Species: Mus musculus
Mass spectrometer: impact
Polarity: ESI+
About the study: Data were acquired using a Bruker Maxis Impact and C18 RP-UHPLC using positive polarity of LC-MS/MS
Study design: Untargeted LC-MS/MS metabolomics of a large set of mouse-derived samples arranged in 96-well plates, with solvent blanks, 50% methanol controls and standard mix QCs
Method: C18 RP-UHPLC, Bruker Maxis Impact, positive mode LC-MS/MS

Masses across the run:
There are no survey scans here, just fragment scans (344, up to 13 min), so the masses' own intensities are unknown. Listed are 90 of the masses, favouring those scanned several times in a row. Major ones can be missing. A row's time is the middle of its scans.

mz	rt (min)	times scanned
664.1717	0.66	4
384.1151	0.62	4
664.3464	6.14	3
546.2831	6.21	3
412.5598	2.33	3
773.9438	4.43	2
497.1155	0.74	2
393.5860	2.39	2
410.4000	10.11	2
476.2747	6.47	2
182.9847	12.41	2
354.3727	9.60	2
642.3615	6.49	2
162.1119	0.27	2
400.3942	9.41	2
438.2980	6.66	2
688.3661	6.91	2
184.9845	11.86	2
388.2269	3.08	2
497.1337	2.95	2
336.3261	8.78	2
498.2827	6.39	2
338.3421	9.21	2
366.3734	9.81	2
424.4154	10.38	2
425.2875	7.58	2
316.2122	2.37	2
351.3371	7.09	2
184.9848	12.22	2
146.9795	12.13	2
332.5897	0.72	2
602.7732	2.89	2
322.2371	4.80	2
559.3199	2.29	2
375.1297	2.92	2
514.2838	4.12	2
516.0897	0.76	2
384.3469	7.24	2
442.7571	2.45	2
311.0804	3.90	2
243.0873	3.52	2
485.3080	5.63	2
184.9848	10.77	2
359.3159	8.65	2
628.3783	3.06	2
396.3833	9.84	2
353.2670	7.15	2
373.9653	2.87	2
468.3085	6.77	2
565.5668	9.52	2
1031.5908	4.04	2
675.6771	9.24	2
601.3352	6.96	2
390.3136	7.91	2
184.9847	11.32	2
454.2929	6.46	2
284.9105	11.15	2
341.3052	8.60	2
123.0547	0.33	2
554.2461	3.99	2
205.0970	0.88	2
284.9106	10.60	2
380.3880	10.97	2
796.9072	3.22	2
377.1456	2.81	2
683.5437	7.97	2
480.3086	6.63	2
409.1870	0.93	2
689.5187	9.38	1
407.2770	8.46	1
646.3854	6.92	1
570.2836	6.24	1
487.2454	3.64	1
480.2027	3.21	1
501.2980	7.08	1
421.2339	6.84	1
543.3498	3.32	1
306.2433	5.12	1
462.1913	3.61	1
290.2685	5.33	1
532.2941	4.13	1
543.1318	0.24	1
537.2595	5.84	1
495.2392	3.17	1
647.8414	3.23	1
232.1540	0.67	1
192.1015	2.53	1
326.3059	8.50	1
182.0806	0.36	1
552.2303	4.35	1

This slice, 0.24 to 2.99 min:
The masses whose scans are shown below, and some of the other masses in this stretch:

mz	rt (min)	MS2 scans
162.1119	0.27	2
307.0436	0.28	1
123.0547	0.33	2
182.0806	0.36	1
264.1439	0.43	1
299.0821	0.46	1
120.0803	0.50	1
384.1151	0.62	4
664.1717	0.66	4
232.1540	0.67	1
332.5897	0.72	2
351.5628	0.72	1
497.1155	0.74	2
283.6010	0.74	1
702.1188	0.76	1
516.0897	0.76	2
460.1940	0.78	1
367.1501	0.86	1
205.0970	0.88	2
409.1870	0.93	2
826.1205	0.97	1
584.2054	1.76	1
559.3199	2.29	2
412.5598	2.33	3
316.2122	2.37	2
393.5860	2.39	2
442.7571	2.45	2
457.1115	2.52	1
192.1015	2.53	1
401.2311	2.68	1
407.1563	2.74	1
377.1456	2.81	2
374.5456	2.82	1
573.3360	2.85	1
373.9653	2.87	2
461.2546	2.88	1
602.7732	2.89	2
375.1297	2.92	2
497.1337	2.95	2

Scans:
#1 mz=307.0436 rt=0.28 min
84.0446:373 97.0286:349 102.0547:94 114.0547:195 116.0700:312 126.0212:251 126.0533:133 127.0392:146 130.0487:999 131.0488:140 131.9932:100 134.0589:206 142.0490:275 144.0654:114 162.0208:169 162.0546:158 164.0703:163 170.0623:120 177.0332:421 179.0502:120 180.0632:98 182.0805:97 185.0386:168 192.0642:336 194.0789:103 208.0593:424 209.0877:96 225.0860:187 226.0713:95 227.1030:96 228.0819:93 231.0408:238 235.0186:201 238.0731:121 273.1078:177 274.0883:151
Fragments with one fitting formula: 144.0654 C6H10NO3+, 142.0490 C6H8NO3+, 127.0392 C6H7O3+, 116.0700 C5H10NO2+, 114.0547 C5H8NO2+, 102.0547 C4H8NO2+, 97.0286 C5H5O2+, 84.0446 C4H6NO+. Possible markers: 84.0446 (glutamate or glutamine fragment). Formula: undetermined. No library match.

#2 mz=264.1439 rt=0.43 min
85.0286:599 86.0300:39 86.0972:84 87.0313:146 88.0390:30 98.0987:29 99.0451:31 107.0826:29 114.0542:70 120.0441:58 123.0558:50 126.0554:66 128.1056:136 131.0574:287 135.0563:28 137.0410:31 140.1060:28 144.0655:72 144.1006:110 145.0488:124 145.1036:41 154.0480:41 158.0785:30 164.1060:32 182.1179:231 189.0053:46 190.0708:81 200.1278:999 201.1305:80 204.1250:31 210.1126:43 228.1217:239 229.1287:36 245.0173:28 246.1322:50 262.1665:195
acylcarnitine; CAR 4:0;O2; C11H21NO6; [M+H]+.
Peak formulas, by exact mass:
  246.1322 C11H20NO5+ loss of H2O
  228.1217 C11H18NO4+ loss of 2 H2O
  210.1126 C11H16NO3+ loss of 3 H2O
  200.1278 C10H18NO3+ loss of CH2O2 + H2O
  190.0708 C7H12NO5+ loss of C4H10O
  182.1179 C10H16NO2+
  145.0488 C6H9O4+
  144.1006 C7H14NO2+
  144.0655 C6H10NO3+
  128.1056 C7H14NO+
  126.0554 C6H8NO2+
  120.0441 C7H6NO+
  114.0542 C5H8NO2+
  85.0286 C4H5O2+

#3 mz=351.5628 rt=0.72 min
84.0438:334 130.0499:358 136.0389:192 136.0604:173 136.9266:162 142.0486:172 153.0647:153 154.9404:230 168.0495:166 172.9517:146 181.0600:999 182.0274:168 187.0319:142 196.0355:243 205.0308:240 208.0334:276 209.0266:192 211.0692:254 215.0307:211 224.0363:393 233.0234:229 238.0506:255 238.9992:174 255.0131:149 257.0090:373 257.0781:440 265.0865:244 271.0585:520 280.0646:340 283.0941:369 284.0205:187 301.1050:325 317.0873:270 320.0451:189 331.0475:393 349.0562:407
Fragments with one fitting formula: 130.0499 C5H8NO3+, 84.0438 C4H6NO+. Possible markers: 84.0438 (glutamate or glutamine fragment). Formula: undetermined. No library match.

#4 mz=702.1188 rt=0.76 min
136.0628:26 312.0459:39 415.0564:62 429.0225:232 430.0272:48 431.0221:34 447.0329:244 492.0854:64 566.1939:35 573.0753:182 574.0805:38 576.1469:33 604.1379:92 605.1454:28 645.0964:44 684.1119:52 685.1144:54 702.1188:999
Losses from the precursor: H3PO4 to 604.1379, C5H7NO3 to 573.0753. Ranked ion formulas (unconfirmed): C31H29NO16P+ 0.17. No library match.

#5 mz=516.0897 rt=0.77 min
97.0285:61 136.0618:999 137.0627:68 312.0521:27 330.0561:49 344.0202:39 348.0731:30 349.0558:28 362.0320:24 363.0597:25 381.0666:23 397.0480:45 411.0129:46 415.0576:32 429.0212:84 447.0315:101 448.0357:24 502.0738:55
C14H24N5O12P2+; most likely C14H23N5O12P2 as [M+H]+. No structure assigned.
Peak formulas, by exact mass:
  502.0738 C13H22N5O12P2+ loss of CH2
  447.0315 C10H17N4O12P2+ loss of C4H7N
  136.0618 C5H6N5+
  97.0285 C5H5O2+
Structure candidates for C14H23N5O12P2 [M+H]+, most likely first:
  0.50 CC(O)C(O)COP(=O)(O)OP(=O)(O)OCC1OC(n2cnc3c(N)ncnc32)C(O)C1O
  0.50 something else

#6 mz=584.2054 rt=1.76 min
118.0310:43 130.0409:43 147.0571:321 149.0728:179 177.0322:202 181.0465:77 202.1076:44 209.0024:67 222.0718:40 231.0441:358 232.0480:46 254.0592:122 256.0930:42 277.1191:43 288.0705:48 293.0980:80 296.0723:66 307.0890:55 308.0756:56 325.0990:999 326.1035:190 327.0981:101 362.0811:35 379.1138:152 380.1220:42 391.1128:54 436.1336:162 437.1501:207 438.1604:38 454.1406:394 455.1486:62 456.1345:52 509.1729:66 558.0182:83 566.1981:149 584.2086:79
Ion formula probably C21H38N5O10S2+.
Peak formulas, by exact mass:
  584.2086 C21H38N5O10S2+ (precursor)
  509.1729 C19H33N4O8S2+ loss of C2H5NO2
  454.1406 C15H28N5O7S2+
  436.1336 C20H26N3O4S2+
  380.1220 C12H22N5O7S+
  379.1138 C18H23N2O3S2+
  327.0981 C18H19N2S2+
  209.0024 C4H5N2O8+
  181.0465 C5H13N2OS2+
  118.0310 C4H8NOS+

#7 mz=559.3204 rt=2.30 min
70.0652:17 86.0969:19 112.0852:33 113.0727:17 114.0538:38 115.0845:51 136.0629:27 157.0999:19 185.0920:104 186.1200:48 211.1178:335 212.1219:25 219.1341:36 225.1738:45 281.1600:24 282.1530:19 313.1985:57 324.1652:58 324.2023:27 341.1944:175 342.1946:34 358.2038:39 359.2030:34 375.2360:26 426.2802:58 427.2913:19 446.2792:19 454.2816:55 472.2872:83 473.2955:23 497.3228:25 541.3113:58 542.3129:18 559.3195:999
C23H43N8O8+; most likely C23H42N8O8 as [M+H]+. No structure assigned.
Peak formulas, by exact mass:
  559.3195 C23H43N8O8+ (precursor)
  472.2872 C20H38N7O6+ loss of C3H5NO2
  359.2030 C14H27N6O5+
  358.2038 C10H28N7O7+
  324.2023 C15H26N5O3+
  282.1530 C11H24NO7+
  281.1600 C13H21N4O3+
  185.0920 C8H13N2O3+
  157.0999 C12H13+
  114.0538 C5H8NO2+
  86.0969 C5H12N+
  70.0652 C4H8N+

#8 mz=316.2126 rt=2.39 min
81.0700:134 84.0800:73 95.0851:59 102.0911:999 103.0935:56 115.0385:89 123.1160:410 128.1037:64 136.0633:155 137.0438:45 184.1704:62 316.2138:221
C16H30NO5+; most likely C16H29NO5 as [M+H]+. No structure assigned.
Peak formulas, by exact mass:
  316.2138 C16H30NO5+ (precursor)
  137.0438 C4H9O5+
  123.1160 C9H15+
  115.0385 C5H7O3+
  102.0911 C5H12NO+
  95.0851 C7H11+
  84.0800 C5H10N+
  81.0700 C6H9+
Structure candidates for C16H29NO5 [M+H]+, most likely first:
  0.11 COC(=O)CCC(=O)OCCN1C(C)(C)CC(O)CC1(C)C
  0.03 CC1(C)CC(OC(=O)CCCC(=O)O)CC(C)(C)N1CCO (in silico)
  0.03 COC(=O)CCC(=O)OC1CC(C)(C)N(CCO)C(C)(C)C1 (in silico)
  0.83 something else

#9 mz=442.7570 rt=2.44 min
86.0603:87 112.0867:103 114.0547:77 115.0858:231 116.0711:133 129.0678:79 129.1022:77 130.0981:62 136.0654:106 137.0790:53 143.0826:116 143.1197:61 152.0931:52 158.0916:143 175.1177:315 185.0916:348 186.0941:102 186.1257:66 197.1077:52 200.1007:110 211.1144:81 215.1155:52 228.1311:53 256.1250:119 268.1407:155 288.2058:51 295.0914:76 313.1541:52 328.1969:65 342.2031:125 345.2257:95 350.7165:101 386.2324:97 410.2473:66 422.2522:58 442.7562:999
Fragments with one fitting formula: 158.0916 C6H12N3O2+, 129.1022 C6H13N2O+, 115.0858 C5H11N2O+, 114.0547 C5H8NO2+, 112.0867 C5H10N3+, 86.0603 C4H8NO+. Formula: undetermined. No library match.

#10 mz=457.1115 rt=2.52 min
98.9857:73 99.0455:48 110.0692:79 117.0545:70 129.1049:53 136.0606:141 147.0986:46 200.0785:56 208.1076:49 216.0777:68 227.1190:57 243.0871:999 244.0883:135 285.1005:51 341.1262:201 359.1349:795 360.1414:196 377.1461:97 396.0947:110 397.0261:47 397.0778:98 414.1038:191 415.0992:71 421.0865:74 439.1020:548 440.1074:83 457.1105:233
Likely flavin mononucleotide, Cc1cc2nc3c(O)nc(=O)nc-3n(CC(O)C(O)C(O)COP(=O)(O)O)c2cc1C (C17H21N4O9P, [M+H]+). Class: Pteridines and derivatives.
Peak formulas, by exact mass:
  457.1105 C17H22N4O9P+ (precursor)
  415.0992 C15H20N4O8P+ loss of C2H2O
  414.1038 C16H21N3O8P+ loss of HNCO
  397.0778 C16H18N2O8P+ loss of CH4N2O
  396.0947 C16H19N3O7P+ loss of CH3NO2
  360.1414 C17H20N4O5+•
  359.1349 C17H19N4O5+ from *CC(O)C(O)C(O)Cn1c2nc(=O)nc(O)c-2nc2cc(C)c(C)cc21
  341.1262 C15H22N2O5P+
  243.0871 C12H11N4O2+ from *n1c2nc(=O)nc(O)c-2nc2cc(C)c(C)cc21
  216.0777 C9H15NO3P+
  208.1076 C10H14N3O2+
  200.0785 C4H15N3O4P+
  136.0606 C4H10NO4+
  117.0545 C5H9O3+
Structure candidates for C17H21N4O9P [M+H]+, most likely first:
  0.86 flavin mononucleotide, Cc1cc2nc3c(O)nc(=O)nc-3n(CC(O)C(O)C(O)COP(=O)(O)O)c2cc1C
  0.03 Cc1cc2nc3c(=O)[nH]c(=O)nc-3n(CC(O)C(OP(=O)(O)O)C(O)CO)c2cc1C
  0.11 something else

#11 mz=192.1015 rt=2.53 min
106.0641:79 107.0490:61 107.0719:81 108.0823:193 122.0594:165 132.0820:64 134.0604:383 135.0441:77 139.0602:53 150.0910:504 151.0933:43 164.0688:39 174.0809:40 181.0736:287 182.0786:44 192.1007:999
Ion formula C11H14NO2+; adduct and structure open. This scan alone may not settle the call.
Peak formulas, by exact mass:
  192.1007 C11H14NO2+ (precursor)
  150.0910 C9H12NO+ loss of C2H2O
  135.0441 C8H7O2+ loss of C3H7N
  134.0604 C8H8NO+ loss of C3H6O
  122.0594 C7H8NO+ loss of C4H6O
  107.0719 C7H9N+•
  107.0490 C7H7O+ loss of C4H7NO
  106.0641 C7H8N+ loss of C4H6O2

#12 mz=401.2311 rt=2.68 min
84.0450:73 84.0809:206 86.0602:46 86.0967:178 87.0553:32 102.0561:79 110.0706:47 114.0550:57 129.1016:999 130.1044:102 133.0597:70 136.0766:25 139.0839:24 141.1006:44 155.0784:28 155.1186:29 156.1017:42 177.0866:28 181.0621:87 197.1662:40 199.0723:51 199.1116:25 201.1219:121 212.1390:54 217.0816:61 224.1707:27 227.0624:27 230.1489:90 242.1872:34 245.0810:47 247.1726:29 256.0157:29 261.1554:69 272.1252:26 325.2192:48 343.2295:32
Fragments with one fitting formula: 129.1016 C6H13N2O+, 114.0550 C5H8NO2+, 86.0967 C5H12N+, 84.0809 C5H10N+. Possible markers: 86.0967 (leucine or isoleucine immonium), 84.0809 (lysine or pipecolate immonium). Formula: undetermined. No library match.

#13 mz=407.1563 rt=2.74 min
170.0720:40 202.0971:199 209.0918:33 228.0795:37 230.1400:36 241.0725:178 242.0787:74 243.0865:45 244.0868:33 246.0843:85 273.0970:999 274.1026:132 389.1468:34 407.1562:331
C18H23N4O7+; most likely C18H22N4O7 as [M+H]+. No structure assigned. Class: Pteridines and derivatives.
Peak formulas, by exact mass:
  407.1562 C18H23N4O7+ (precursor)
  241.0725 C14H11NO3+•
  202.0971 C11H12N3O+
Structure candidates for C18H22N4O7 [M+H]+, most likely first:
  0.07 COCc1cc2c(cc1C)nc1c(=O)[nH]c(=O)nc-1n2CC(O)C(O)C(O)CO (in silico)
  0.05 Cc1cc2nc3c(=O)[nH]c(=O)nc-3n(CC(O)C(O)C(O)CO)c2c(CO)c1C
  0.88 something else

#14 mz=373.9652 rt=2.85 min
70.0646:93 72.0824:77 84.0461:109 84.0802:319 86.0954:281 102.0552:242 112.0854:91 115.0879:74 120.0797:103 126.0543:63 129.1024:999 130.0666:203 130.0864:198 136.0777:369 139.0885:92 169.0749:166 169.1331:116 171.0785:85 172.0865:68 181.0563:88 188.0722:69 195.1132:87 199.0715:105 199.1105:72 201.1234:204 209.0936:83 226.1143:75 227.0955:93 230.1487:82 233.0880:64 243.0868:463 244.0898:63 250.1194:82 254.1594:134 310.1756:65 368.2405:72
Fragments with one fitting formula: 169.1331 C9H17N2O+, 130.0864 C6H12NO2+, 129.1024 C6H13N2O+, 120.0797 C8H10N+, 102.0552 C4H8NO2+, 86.0954 C5H12N+, 84.0802 C5H10N+, 70.0646 C4H8N+. Possible markers: 86.0954 (leucine or isoleucine immonium), 84.0802 (lysine or pipecolate immonium). Formula: undetermined. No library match.

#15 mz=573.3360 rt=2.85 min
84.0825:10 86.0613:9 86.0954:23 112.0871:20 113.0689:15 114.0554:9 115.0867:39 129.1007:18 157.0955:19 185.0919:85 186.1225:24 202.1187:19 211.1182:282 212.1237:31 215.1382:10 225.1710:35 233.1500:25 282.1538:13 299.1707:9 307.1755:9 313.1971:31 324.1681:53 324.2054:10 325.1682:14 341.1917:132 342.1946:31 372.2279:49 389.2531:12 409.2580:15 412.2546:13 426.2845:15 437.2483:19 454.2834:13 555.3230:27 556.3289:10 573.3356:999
C24H45N8O8+; most likely C24H44N8O8 as [M+H]+. No structure assigned.
Peak formulas, by exact mass:
  573.3356 C24H45N8O8+ (precursor)
  555.3230 C24H43N8O7+ loss of H2O
  437.2483 C20H33N6O5+
  412.2546 C19H34N5O5+
  372.2279 C21H30N3O3+
  324.1681 C16H24N2O5+•
  233.1500 C11H17N6+
  225.1710 C11H21N4O+
  211.1182 C9H15N4O2+
  202.1187 C8H16N3O3+
  186.1225 C8H16N3O2+
  185.0919 C8H13N2O3+
  115.0867 C5H11N2O+
  112.0871 C5H10N3+
  86.0954 C5H12N+

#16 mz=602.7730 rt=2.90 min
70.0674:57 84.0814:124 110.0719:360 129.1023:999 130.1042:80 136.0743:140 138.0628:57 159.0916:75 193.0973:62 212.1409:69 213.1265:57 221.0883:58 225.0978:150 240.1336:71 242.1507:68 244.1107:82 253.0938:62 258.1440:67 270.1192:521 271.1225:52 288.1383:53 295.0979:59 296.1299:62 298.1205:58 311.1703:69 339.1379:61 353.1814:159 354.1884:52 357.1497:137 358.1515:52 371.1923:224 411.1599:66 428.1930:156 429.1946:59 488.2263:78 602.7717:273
Fragments with one fitting formula: 159.0916 C10H11N2+, 129.1023 C6H13N2O+. Formula: undetermined. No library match.

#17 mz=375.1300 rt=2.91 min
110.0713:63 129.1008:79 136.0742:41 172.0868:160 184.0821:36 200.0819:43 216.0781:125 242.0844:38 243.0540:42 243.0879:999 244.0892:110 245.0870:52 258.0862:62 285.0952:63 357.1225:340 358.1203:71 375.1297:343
C17H19N4O6+; most likely C17H18N4O6 as [M+H]+. No structure assigned. Class: Pteridines and derivatives.
Peak formulas, by exact mass:
  375.1297 C17H19N4O6+ (precursor)
  258.0862 C13H12N3O3+
  245.0870 C8H13N4O5+
  216.0781 C13H12O3+•
  200.0819 C11H10N3O+
  172.0868 C10H10N3+
  110.0713 C5H8N3+
Structure candidates for C17H18N4O6 [M+H]+, most likely first:
  0.27 Cc1cc2nc3c(=O)[nH]c(=O)nc-3n(CC(O)C(O)C(=O)CO)c2cc1C
  0.06 Cc1cc2nc3c(=O)[nH]c(=O)nc-3n(CC3OC(O)C(O)C3O)c2cc1C
  0.67 something else

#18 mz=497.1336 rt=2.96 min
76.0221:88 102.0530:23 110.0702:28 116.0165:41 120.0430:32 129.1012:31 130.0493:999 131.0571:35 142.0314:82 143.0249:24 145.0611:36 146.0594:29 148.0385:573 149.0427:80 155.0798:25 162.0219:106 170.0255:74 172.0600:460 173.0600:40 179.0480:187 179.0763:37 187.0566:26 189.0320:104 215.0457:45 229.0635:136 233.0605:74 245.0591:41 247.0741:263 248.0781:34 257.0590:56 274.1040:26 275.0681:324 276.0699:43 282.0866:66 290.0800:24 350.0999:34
C20H25N4O9S+; most likely C20H24N4O9S as [M+H]+. No structure assigned. Class: Carboxylic acids and derivatives.
Peak formulas, by exact mass:
  282.0866 C15H12N3O3+
  233.0605 C4H13N2O9+
  173.0600 C11H9O2+
  172.0600 C7H10NO4+
  162.0219 C5H8NO3S+
  148.0385 C8H6NO2+
  142.0314 C6H8NOS+
  130.0493 C5H8NO3+
  116.0165 C4H6NOS+
  76.0221 C2H6NS+
Structure candidates for C20H24N4O9S [M+H]+, most likely first:
  0.10 CC(=O)NC(CCC(=O)NC(CSC(=O)c1ccccc1NC=O)C(=O)NCC(=O)O)C(=O)O (in silico)
  0.90 something else

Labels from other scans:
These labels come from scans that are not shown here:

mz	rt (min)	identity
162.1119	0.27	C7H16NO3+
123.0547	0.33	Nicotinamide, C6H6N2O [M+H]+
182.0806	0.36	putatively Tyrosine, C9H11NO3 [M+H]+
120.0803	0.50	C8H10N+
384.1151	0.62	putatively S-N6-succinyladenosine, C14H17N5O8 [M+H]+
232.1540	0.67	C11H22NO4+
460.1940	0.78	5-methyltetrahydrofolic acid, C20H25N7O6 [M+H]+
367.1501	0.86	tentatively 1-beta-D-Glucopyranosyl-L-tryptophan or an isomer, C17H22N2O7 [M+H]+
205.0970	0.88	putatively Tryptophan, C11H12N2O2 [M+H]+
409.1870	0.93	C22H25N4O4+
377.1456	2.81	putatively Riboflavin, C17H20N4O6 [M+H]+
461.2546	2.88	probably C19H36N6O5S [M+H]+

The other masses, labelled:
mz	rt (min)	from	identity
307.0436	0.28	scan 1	not assigned
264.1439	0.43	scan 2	CAR 4:0;O2, C11H21NO6 [M+H]+
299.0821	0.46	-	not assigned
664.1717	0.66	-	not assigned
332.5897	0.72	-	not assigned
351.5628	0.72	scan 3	not assigned
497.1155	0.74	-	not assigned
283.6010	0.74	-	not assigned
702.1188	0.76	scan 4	not assigned
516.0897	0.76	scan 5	probably C14H23N5O12P2 [M+H]+
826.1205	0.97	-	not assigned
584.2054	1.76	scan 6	tentatively C21H38N5O10S2+
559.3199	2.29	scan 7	probably C23H42N8O8 [M+H]+
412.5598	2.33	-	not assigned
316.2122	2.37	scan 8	probably C16H29NO5 [M+H]+
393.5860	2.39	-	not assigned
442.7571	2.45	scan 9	not assigned
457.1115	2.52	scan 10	likely flavin mononucleotide, C17H21N4O9P [M+H]+
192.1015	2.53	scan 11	probably C11H14NO2+
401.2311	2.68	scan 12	not assigned
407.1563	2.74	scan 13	probably C18H22N4O7 [M+H]+
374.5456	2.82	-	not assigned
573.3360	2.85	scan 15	probably C24H44N8O8 [M+H]+
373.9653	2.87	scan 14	not assigned
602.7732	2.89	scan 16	not assigned
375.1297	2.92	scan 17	probably C17H18N4O6 [M+H]+
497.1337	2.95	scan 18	probably C20H24N4O9S [M+H]+